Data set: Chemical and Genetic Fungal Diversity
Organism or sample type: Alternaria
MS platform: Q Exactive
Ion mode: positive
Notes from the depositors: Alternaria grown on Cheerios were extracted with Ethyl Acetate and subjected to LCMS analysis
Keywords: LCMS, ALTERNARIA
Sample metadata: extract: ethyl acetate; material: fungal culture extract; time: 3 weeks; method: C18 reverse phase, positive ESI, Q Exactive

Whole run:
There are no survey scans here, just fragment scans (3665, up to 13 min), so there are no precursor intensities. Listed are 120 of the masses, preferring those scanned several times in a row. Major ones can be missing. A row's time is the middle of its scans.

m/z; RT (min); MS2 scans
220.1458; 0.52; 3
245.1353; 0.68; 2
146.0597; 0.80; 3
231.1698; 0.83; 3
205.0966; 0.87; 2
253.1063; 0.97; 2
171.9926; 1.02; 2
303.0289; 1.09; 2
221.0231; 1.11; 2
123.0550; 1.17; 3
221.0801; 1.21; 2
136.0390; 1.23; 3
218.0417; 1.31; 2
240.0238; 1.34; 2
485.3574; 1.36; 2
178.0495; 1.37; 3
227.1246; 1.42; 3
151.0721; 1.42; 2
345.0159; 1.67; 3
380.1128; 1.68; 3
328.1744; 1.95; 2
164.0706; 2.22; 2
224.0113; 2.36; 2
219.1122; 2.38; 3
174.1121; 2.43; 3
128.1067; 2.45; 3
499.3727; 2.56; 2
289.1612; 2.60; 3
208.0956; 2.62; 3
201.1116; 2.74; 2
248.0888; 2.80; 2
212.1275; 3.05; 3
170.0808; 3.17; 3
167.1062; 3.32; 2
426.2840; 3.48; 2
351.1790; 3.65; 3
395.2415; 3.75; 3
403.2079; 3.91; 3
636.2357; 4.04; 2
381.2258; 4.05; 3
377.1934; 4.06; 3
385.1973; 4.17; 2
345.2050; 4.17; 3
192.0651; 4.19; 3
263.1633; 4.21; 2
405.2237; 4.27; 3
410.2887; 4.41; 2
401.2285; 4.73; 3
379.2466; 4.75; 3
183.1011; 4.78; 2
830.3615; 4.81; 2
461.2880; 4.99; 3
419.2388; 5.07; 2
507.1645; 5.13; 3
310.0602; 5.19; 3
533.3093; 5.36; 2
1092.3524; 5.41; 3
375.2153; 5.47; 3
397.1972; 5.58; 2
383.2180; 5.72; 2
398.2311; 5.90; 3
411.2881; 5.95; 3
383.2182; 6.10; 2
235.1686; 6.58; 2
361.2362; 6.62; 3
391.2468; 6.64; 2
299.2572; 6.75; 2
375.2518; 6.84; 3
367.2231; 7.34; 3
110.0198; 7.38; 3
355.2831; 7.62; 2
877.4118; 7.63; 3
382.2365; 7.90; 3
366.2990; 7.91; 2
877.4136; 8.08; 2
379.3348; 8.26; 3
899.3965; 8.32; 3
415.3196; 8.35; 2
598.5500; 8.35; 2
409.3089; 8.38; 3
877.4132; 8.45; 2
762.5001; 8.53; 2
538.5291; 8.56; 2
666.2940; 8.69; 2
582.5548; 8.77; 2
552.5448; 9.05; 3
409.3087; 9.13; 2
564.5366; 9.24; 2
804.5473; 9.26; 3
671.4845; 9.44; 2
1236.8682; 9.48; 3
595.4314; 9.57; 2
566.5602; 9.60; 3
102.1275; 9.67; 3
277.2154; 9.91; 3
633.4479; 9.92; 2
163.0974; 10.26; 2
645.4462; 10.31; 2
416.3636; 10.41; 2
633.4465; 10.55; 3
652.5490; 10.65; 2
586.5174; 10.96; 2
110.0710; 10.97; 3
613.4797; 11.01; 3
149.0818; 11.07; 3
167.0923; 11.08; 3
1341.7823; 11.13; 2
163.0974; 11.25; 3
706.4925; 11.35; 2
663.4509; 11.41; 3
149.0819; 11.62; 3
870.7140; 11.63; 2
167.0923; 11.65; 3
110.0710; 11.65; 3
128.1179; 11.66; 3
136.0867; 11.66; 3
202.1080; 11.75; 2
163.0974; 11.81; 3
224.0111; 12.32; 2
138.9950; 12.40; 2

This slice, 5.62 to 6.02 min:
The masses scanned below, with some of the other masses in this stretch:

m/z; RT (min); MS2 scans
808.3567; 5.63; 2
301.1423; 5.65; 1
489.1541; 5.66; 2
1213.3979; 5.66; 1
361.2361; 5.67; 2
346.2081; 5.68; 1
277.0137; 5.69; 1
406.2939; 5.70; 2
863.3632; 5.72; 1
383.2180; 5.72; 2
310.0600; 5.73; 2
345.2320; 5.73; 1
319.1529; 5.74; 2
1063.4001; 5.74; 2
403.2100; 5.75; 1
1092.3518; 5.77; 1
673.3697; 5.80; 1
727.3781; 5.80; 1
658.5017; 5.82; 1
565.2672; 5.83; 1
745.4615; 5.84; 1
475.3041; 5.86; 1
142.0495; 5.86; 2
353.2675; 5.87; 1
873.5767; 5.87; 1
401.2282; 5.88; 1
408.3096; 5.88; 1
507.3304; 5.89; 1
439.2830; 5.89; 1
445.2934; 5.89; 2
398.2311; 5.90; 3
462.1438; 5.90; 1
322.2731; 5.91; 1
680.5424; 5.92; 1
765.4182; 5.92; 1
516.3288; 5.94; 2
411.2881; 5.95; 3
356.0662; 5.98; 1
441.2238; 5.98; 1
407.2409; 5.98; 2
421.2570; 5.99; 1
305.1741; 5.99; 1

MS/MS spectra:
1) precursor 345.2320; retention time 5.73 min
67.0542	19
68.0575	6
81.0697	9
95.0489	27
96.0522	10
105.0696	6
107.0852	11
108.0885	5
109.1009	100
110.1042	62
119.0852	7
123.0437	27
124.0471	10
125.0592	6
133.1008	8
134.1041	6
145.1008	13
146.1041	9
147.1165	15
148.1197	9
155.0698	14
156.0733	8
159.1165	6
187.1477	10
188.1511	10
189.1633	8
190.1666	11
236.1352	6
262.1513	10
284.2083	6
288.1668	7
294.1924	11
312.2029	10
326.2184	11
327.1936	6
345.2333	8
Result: By mass alone: 159.1165 C12H15+, 147.1165 C11H15+, 145.1008 C11H13+, 133.1008 C10H13+, 125.0592 C7H9O2+, 123.0437 C7H7O2+, 119.0852 C9H11+, 109.1009 C8H13+, 107.0852 C8H11+, 105.0696 C8H9+, 95.0489 C6H7O+, 81.0697 C6H9+, 67.0542 C5H7+. No confident formula. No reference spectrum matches.

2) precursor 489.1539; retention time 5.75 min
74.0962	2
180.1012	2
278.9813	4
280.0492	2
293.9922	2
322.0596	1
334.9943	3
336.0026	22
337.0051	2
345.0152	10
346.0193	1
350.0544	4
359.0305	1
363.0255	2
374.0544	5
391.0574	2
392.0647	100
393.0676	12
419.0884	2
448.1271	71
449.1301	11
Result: No confident formula. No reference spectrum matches.

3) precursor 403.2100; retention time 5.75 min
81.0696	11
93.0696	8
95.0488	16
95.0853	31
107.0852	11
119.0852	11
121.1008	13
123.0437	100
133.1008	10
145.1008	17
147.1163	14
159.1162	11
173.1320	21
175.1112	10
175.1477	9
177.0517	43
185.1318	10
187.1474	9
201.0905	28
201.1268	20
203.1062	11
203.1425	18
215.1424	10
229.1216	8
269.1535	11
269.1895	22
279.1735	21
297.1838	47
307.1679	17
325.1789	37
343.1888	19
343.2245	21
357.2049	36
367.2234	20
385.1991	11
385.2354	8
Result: C23H31O6+; most likely C23H30O6 as [M+H]+. No structure assigned.
Peak formulas, by exact mass:
- 81.0696 C6H9+
- 93.0696 C7H9+
- 95.0488 C6H7O+
- 95.0853 C7H11+
- 107.0852 C8H11+
- 119.0852 C9H11+
- 123.0437 C7H7O2+
- 133.1008 C10H13+
- 145.1008 C11H13+
- 147.1163 C11H15+
- 159.1162 C12H15+
- 173.1320 C13H17+
- 175.1112 C12H15O+
- 175.1477 C13H19+
- 185.1318 C14H17+
- 187.1474 C14H19+
- 201.0905 C13H13O2+
- 201.1268 C14H17O+
- 203.1062 C13H15O2+
- 203.1425 C14H19O+
- 215.1424 C15H19O+
- 229.1216 C15H17O2+
- 269.1535 C18H21O2+
- 269.1895 C19H25O+
- 279.1735 C20H23O+
- 297.1838 C20H25O2+
- 307.1679 C21H23O2+
- 325.1789 C21H25O3+
- 343.1888 C21H27O4+
- 357.2049 C22H29O4+
- 385.1991 C23H29O5+

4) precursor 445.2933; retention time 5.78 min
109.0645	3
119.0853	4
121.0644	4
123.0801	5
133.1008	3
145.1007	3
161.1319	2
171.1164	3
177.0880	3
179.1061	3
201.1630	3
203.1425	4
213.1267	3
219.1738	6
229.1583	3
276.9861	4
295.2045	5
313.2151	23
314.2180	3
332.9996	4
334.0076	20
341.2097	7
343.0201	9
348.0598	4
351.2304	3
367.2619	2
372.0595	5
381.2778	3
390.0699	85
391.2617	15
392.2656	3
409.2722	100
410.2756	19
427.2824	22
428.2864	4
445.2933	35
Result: C27H41O5+; most likely C27H40O5 as [M+H]+. No structure assigned.
Peak formulas, by exact mass:
- 123.0801 C8H11O+
- 219.1738 C15H23O+
- 295.2045 C21H27O+
- 313.2151 C21H29O2+
- 341.2097 C22H29O3+
- 391.2617 C27H35O2+
- 409.2722 C27H37O3+
- 427.2824 C27H39O4+
- 445.2933 C27H41O5+ (precursor)

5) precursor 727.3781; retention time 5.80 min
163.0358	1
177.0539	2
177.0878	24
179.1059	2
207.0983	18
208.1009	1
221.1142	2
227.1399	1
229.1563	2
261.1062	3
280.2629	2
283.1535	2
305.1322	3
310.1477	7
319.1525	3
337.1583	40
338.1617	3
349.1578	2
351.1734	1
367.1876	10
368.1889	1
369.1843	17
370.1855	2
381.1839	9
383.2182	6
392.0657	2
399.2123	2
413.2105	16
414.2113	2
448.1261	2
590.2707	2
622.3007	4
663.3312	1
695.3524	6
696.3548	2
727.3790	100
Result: Best ion formula, uncertain: C27H52N12NaO10+.
Peak formulas, by exact mass:
- 179.1059 C11H15O2+
- 229.1563 C14H22NaO+
- 261.1062 C9H14N6NaO2+
- 280.2629 C18H34NO+
- 283.1535 C15H23O5+
- 310.1477 C11H21N5NaO4+
- 622.3007 C23H41N11NaO8+
- 695.3524 C26H48N12NaO9+
- 727.3790 C27H52N12NaO10+ (precursor)
Candidates for C27H52N12O10 [M+Na]+, with the chance of each:
- COCN(COC)c1nc(N(COC)COC)nc(N(COC)CN(COC)c2nc(N(COC)COC)nc(N(COC)COC)n2)n1 (0.46)
- something else (0.54)

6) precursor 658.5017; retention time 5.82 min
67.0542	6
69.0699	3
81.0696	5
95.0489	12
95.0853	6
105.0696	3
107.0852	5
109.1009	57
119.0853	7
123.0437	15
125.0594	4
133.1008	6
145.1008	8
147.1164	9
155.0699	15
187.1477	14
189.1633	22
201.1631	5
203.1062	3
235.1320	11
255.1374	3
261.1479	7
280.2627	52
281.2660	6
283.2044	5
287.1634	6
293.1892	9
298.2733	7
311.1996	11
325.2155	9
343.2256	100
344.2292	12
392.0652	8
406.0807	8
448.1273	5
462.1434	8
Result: Ranked ion formulas (unconfirmed): C40H68NO6+ 0.76. If C40H68NO6+: peaks explained: 343.2256 C22H31O3+, 325.2155 C22H29O2+, 311.1996 C21H27O2+, 298.2733 C18H36NO2+, 293.1892 C21H25O+, 287.1634 C18H23O3+, 283.2044 C20H27O+, 280.2627 C18H34NO+, 261.1479 C16H21O3+, 235.1320 C14H19O3+, 201.1631 C15H21+, 189.1633 C14H21+, 187.1477 C14H19+, 155.0699 C8H11O3+, 147.1164 C11H15+, 145.1008 C11H13+, 133.1008 C10H13+, 125.0594 C7H9O2+, 123.0437 C7H7O2+, 119.0853 C9H11+, 109.1009 C8H13+, 107.0852 C8H11+, 95.0853 C7H11+, 95.0489 C6H7O+, 81.0696 C6H9+, 67.0542 C5H7+. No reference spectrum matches.

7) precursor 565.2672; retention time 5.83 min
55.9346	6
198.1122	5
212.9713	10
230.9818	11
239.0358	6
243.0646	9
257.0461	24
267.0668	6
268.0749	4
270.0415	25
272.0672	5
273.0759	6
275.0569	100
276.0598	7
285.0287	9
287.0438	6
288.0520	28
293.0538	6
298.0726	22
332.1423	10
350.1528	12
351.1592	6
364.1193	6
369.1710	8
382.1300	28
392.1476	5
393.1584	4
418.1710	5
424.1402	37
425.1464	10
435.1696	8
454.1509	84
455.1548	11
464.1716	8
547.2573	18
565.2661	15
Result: Losses from the precursor: H2O to 547.2573. Ranked ion formulas (unconfirmed): C27H41N4O7S+ 0.19. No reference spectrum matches.

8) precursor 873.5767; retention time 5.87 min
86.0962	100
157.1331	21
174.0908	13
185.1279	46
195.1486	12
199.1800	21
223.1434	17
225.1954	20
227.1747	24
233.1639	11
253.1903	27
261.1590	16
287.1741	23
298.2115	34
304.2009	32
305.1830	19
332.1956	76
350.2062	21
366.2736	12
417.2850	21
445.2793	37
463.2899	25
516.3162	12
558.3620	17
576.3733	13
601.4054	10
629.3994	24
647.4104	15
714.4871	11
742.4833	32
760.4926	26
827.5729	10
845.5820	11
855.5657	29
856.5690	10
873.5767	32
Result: Losses from the precursor: H2O to 855.5657, CO to 845.5820, CH2O2 to 827.5729. By mass alone: 157.1331 C8H17N2O+, 86.0962 C5H12N+. Possible markers: 86.0962 (leucine or isoleucine immonium). No confident formula. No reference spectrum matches.

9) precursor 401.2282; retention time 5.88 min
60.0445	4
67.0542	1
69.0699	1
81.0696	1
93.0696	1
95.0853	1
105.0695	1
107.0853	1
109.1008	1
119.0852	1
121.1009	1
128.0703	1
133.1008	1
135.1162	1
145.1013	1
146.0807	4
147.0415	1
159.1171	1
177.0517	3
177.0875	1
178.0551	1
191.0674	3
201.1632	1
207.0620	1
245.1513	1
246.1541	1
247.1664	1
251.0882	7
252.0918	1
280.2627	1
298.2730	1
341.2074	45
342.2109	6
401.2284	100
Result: C22H34NaO5+; most likely C22H34O5 as [M+Na]+. No structure assigned.
Peak formulas, by exact mass:
- 177.0517 C8H10NaO3+
- 191.0674 C9H12NaO3+
- 251.0882 C11H16NaO5+
- 341.2074 C20H30NaO3+
- 401.2284 C22H34NaO5+ (precursor)

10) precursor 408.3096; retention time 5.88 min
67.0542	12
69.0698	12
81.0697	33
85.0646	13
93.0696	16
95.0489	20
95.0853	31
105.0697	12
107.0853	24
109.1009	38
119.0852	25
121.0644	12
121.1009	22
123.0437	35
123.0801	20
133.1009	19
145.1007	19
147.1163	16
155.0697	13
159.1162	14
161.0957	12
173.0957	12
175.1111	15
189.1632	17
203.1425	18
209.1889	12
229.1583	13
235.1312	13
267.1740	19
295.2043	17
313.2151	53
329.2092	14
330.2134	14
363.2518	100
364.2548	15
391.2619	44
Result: C24H42NO4+; most likely C24H38O4 as [M+NH4]+. No structure assigned.
Peak formulas, by exact mass:
- 67.0542 C5H7+
- 69.0698 C5H9+
- 81.0697 C6H9+
- 85.0646 C5H9O+
- 93.0696 C7H9+
- 95.0489 C6H7O+
- 95.0853 C7H11+
- 105.0697 C8H9+
- 107.0853 C8H11+
- 109.1009 C8H13+
- 119.0852 C9H11+
- 121.0644 C8H9O+
- 123.0437 C7H7O2+
- 123.0801 C8H11O+
- 133.1009 C10H13+
- 145.1007 C11H13+
- 147.1163 C11H15+
- 155.0697 C8H11O3+
- 159.1162 C12H15+
- 161.0957 C11H13O+
- 173.0957 C12H13O+
- 175.1111 C12H15O+
- 189.1632 C14H21+
- 203.1425 C14H19O+
- 209.1889 C14H25O+
- 295.2043 C21H27O+
- 313.2151 C21H29O2+
- 363.2518 C22H35O4+

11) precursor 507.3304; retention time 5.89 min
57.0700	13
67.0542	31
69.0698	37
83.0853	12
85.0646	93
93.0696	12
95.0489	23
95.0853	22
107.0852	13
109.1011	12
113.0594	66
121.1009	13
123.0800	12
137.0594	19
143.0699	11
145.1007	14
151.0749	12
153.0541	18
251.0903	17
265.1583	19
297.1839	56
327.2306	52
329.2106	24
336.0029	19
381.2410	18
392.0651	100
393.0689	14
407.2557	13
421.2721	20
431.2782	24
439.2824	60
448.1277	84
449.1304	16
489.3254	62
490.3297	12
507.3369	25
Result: C29H47O7+; most likely C29H46O7 as [M+H]+. No structure assigned.
Peak formulas, by exact mass:
- 57.0700 C4H9+
- 67.0542 C5H7+
- 69.0698 C5H9+
- 83.0853 C6H11+
- 85.0646 C5H9O+
- 93.0696 C7H9+
- 95.0489 C6H7O+
- 95.0853 C7H11+
- 107.0852 C8H11+
- 109.1011 C8H13+
- 113.0594 C6H9O2+
- 123.0800 C8H11O+
- 137.0594 C8H9O2+
- 143.0699 C7H11O3+
- 145.1007 C11H13+
- 151.0749 C9H11O2+
- 153.0541 C8H9O3+
- 251.0903 C13H15O5+
- 265.1583 C19H21O+
- 327.2306 C22H31O2+
- 329.2106 C21H29O3+
- 407.2557 C27H35O3+
- 421.2721 C28H37O3+
- 431.2782 C26H39O5+
- 439.2824 C28H39O4+

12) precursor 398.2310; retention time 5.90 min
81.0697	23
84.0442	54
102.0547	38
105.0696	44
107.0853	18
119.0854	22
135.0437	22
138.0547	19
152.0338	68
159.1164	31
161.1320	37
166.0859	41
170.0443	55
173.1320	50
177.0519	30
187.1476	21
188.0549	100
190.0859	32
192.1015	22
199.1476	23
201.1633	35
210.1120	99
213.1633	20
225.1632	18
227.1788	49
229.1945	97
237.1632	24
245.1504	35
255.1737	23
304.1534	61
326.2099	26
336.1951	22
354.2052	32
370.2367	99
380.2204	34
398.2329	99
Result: C24H32NO4+; most likely C24H31NO4 as [M+H]+. No structure assigned.
Peak formulas, by exact mass:
- 81.0697 C6H9+
- 84.0442 C4H6NO+
- 102.0547 C4H8NO2+
- 105.0696 C8H9+
- 107.0853 C8H11+
- 119.0854 C9H11+
- 135.0437 C8H7O2+
- 138.0547 C7H8NO2+
- 152.0338 C7H6NO3+
- 159.1164 C12H15+
- 161.1320 C12H17+
- 166.0859 C9H12NO2+
- 170.0443 C7H8NO4+
- 173.1320 C13H17+
- 187.1476 C14H19+
- 190.0859 C11H12NO2+
- 192.1015 C11H14NO2+
- 199.1476 C15H19+
- 201.1633 C15H21+
- 210.1120 C11H16NO3+
- 213.1633 C16H21+
- 225.1632 C17H21+
- 227.1788 C17H23+
- 229.1945 C17H25+
- 237.1632 C18H21+
- 255.1737 C18H23O+
- 304.1534 C17H22NO4+
- 326.2099 C21H28NO2+
- 336.1951 C22H26NO2+
- 354.2052 C22H28NO3+
- 370.2367 C23H32NO3+
- 380.2204 C24H30NO3+
- 398.2329 C24H32NO4+ (precursor)
Candidates for C24H31NO4 [M+H]+, with the chance of each:
- Altercrasin E, CC=CC1C=C2C=CC3CC(C)CCC3C2(C)C(=O)C12C(=O)NC(C(C)O)C2=O (0.10)
- CC=CC=CC1C=CC2CC(C)C=CC2C1(C)C(O)=C1C(=O)NC(C(C)O)C1=O (in silico) (0.10)
- something else (0.80)

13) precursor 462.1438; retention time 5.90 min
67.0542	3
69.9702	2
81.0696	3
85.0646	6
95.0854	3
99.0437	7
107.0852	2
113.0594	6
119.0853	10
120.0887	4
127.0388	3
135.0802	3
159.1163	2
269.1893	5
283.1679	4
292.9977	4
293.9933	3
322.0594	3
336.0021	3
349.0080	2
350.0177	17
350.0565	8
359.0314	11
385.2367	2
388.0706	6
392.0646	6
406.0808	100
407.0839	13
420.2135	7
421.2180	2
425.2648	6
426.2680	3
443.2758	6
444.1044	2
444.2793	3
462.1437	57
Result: Losses from the precursor: C4H8 to 406.0808. By mass alone: 119.0853 C9H11+, 113.0594 C6H9O2+, 99.0437 C5H7O2+, 85.0646 C5H9O+. No confident formula. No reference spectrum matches.

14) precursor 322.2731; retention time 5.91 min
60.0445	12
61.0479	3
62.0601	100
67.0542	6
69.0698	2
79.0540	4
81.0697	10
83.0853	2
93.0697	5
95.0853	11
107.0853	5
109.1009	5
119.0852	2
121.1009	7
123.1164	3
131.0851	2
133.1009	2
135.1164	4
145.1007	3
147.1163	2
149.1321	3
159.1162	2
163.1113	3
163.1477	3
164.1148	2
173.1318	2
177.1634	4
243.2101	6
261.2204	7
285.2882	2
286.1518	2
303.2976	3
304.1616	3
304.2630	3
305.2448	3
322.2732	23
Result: Tentatively the lipid NAE 18:3 (C20H35NO2, [M+H]+).
Peak formulas, by exact mass:
- 60.0445 C2H6NO+
- 62.0601 C2H8NO+
- 67.0542 C5H7+
- 81.0697 C6H9+
- 93.0697 C7H9+
- 95.0853 C7H11+
- 107.0853 C8H11+
- 109.1009 C8H13+
- 177.1634 C13H21+
- 243.2101 C18H27+
- 261.2204 C18H29O+
- 322.2732 C20H36NO2+ (precursor)

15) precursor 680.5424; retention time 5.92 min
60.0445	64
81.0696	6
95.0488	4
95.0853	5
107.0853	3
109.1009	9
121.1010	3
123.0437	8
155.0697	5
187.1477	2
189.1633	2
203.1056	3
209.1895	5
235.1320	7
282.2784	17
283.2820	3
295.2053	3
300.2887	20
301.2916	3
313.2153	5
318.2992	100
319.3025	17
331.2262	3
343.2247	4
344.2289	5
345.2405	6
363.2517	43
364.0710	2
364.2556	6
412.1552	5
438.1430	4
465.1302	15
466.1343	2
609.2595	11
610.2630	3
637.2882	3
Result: By mass alone: 155.0697 C8H11O3+, 123.0437 C7H7O2+, 109.1009 C8H13+, 81.0696 C6H9+, 60.0445 C2H6NO+. Ranked ion formulas (unconfirmed): C40H74NO7+ 0.22. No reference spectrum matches.

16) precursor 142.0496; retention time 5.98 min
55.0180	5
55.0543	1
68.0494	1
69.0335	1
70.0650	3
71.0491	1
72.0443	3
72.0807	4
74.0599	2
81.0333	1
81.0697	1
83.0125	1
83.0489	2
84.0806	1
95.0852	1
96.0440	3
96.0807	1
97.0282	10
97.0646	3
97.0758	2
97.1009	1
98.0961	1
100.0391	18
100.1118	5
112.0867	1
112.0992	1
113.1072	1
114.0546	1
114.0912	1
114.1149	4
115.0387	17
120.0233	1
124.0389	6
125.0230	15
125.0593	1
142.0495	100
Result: Composition C6H8NO3+; not identified further.
Peak formulas, by exact mass:
- 55.0180 C3H3O+
- 55.0543 C4H7+
- 70.0650 C4H8N+
- 71.0491 C4H7O+
- 72.0443 C3H6NO+
- 81.0333 C5H5O+
- 83.0125 C4H3O2+
- 83.0489 C5H7O+
- 96.0440 C5H6NO+
- 97.0282 C5H5O2+
- 100.0391 C4H6NO2+
- 114.0546 C5H8NO2+
- 115.0387 C5H7O3+
- 124.0389 C6H6NO2+
- 125.0230 C6H5O3+
- 142.0495 C6H8NO3+ (precursor)

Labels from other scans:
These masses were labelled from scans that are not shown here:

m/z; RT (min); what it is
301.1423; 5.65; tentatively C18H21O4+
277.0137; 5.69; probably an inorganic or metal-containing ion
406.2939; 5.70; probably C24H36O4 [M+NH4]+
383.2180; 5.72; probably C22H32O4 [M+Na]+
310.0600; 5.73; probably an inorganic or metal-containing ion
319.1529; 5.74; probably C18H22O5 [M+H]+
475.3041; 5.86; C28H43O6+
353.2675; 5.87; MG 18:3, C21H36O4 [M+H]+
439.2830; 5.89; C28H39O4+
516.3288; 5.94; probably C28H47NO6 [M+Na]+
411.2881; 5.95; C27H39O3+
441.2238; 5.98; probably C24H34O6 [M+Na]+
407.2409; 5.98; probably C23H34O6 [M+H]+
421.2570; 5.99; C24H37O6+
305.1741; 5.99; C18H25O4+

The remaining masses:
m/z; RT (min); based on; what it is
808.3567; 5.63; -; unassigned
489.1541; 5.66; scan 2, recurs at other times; unassigned (perhaps background, or a peak's tail)
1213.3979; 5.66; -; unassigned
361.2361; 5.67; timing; probably [M+H]+ of the molecule that gives 383.2180 (C22H32O4)
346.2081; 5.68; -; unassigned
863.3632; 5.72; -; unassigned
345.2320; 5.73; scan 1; unassigned
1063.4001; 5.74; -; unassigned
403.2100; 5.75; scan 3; probably C23H30O6 [M+H]+
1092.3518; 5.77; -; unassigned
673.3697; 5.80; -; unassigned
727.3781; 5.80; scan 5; tentatively C27H52N12NaO10+
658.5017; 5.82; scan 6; unassigned
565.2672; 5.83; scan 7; unassigned
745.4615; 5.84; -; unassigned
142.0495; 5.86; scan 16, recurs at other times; C6H8NO3+ (perhaps background, or a peak's tail)
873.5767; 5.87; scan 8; unassigned
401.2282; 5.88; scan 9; probably C22H34O5 [M+Na]+
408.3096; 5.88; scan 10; probably C24H38O4 [M+NH4]+
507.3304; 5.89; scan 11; probably C29H46O7 [M+H]+
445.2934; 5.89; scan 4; probably C27H40O5 [M+H]+
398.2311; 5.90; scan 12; probably C24H31NO4 [M+H]+
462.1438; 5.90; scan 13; unassigned
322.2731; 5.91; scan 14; tentatively NAE 18:3, C20H35NO2 [M+H]+
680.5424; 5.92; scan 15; unassigned
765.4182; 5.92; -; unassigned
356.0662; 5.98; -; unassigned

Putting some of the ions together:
- At 5.72 min, 2 masses probably come from one molecule, C22H32O4: 383.2180 [M+Na]+ and 361.2361 [M+H]+.